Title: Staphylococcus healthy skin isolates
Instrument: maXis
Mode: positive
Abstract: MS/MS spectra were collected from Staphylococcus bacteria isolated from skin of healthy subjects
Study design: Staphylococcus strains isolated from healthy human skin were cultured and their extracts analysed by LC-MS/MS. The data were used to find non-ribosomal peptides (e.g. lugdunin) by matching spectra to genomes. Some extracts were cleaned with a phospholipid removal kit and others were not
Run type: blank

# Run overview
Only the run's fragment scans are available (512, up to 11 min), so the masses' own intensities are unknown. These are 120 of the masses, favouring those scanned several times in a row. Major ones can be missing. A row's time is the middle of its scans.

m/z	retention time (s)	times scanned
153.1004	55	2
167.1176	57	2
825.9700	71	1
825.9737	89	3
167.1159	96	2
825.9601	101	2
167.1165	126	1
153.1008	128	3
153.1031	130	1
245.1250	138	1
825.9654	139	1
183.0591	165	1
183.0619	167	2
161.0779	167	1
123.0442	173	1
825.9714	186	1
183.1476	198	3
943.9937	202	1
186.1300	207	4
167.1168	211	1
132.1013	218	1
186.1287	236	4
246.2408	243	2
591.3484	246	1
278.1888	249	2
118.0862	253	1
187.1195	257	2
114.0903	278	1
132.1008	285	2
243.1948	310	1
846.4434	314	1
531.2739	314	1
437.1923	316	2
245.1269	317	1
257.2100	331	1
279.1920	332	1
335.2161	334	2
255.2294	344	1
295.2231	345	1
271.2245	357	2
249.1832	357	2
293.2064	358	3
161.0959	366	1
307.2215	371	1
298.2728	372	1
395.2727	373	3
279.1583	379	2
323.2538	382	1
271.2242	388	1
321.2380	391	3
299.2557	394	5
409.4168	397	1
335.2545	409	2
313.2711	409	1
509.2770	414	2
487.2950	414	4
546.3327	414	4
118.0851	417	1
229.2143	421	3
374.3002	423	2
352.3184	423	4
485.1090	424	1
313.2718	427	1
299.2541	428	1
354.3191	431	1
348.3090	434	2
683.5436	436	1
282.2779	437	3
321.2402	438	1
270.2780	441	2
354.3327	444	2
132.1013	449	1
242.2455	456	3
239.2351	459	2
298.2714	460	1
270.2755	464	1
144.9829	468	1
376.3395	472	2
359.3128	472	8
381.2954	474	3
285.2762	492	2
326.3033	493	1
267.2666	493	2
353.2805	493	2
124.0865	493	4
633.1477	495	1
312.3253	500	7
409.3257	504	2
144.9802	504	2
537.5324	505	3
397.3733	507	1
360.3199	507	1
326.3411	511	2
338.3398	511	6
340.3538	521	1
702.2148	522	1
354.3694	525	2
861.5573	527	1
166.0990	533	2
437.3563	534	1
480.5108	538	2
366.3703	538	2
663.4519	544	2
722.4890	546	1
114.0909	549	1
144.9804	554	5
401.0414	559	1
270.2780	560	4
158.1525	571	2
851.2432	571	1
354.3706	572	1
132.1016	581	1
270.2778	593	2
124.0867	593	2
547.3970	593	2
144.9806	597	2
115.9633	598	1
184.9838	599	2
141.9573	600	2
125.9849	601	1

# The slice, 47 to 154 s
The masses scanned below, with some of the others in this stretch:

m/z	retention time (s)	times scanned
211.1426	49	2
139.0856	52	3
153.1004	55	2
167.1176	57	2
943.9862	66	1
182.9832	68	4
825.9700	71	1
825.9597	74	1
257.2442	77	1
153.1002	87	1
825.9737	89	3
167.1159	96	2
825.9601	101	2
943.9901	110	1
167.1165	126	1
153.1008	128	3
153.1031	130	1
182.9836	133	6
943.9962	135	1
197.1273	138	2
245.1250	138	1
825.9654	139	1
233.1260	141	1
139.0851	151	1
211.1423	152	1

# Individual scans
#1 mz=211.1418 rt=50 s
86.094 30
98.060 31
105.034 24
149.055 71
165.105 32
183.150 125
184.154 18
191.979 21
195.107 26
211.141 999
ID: Best ion formula, uncertain: C11H19N2O2+. A better scan would help confirm this.

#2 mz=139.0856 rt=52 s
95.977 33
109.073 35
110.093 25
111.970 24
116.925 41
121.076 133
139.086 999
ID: Likely formula C7H10N2O ([M+H]+, ion C7H11N2O+).

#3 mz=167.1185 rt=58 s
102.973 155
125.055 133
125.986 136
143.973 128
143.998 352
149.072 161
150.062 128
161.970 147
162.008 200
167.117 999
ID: Best ion formula, uncertain: C9H15N2O+. A better scan would help confirm this.

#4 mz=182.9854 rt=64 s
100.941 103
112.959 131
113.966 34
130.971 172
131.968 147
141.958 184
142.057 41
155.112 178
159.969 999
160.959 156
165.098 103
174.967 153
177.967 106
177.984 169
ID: Likely inorganic or metal-containing ion. Estimated probability 0.80.

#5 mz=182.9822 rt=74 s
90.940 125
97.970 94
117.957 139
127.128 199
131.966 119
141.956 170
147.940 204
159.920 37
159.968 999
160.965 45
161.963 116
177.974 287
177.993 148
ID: Likely inorganic or metal-containing ion. Estimated probability 0.80.

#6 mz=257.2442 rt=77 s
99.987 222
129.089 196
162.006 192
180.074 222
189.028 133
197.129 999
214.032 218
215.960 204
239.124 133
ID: Best ion formula, uncertain: C16H33O2+. A better scan would help confirm this. Some main peaks are unassigned, so the spectrum may be mixed.

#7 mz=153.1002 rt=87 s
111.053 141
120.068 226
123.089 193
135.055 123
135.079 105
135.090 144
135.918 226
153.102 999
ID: Best ion formula, uncertain: C8H13N2O+. A better scan would help confirm this.

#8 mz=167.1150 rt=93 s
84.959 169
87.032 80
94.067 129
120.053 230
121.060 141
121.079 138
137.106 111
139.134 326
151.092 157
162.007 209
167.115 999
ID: Neutral losses: CH2O to 137.106. Formula: undetermined. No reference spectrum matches.

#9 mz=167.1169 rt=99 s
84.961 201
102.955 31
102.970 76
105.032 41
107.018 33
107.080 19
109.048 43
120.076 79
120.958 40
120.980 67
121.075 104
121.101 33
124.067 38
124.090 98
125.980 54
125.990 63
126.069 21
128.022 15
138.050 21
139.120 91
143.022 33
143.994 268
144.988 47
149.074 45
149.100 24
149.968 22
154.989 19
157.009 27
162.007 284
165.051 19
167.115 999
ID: Neutral losses: C2H6O to 121.075. Low-mass fragments fit 121.101 C9H13+. Formula: undetermined. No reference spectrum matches.

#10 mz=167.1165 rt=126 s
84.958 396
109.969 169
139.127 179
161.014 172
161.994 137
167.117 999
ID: Best ion formula, uncertain: C9H15N2O+. A better scan would help confirm this.

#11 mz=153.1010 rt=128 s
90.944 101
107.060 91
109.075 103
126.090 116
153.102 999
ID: Likely formula C8H12N2O ([M+H]+, ion C8H13N2O+). Estimated probability 0.71.
Peaks: 107.060 C6H7N2+ loss of C2H6O; 109.075 C6H9N2+ loss of C2H4O; 126.090 C7H12NO+ loss of HCN; 153.102 C8H13N2O+ precursor

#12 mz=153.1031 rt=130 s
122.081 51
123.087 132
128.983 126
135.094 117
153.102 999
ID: Composition C8H13N2O+; not identified further. A better scan would help confirm this.

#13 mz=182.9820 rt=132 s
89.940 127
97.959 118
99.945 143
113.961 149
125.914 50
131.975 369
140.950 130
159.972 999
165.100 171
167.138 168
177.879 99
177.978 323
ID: Likely inorganic or metal-containing ion. Estimated probability 0.80.

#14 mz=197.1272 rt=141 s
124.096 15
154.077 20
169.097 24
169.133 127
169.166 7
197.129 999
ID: Likely formula C10H16N2O2 ([M+H]+, ion C10H17N2O2+). Estimated probability 0.71.
Peaks: 169.097 C8H13N2O2+ loss of C2H4; 169.133 C9H17N2O+ loss of CO; 197.129 C10H17N2O2+ precursor

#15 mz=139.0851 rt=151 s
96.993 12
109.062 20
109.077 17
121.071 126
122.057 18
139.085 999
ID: Composition C7H11N2O+; not identified further. A better scan would help confirm this.

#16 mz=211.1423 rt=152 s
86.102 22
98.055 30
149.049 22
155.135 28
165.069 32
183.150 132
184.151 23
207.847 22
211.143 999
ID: Best ion formula, uncertain: C11H19N2O2+. A better scan would help confirm this.

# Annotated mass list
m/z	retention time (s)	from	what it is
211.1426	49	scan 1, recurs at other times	tentatively C11H19N2O2+ (perhaps background, or a peak's tail)
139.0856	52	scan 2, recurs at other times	probably C7H10N2O [M+H]+ (perhaps background, or a peak's tail)
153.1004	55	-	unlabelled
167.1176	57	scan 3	tentatively C9H15N2O+
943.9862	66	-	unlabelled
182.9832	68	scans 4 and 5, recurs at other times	probably an inorganic or metal-containing ion (perhaps background, or a peak's tail)
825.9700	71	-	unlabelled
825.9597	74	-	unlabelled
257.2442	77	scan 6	tentatively C16H33O2+ (the spectrum may be mixed)
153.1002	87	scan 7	tentatively C8H13N2O+
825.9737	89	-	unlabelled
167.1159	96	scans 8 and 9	unlabelled
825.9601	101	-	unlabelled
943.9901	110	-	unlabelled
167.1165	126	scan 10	tentatively C9H15N2O+
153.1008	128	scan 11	probably C8H12N2O [M+H]+
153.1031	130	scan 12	probably C8H13N2O+
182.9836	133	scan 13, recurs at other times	probably an inorganic or metal-containing ion (perhaps background, or a peak's tail)
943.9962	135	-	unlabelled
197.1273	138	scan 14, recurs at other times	probably C10H16N2O2 [M+H]+ (perhaps background, or a peak's tail)
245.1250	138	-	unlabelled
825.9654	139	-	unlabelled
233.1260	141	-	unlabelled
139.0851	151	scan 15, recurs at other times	probably C7H11N2O+ (perhaps background, or a peak's tail)
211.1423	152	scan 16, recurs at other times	tentatively C11H19N2O2+ (perhaps background, or a peak's tail)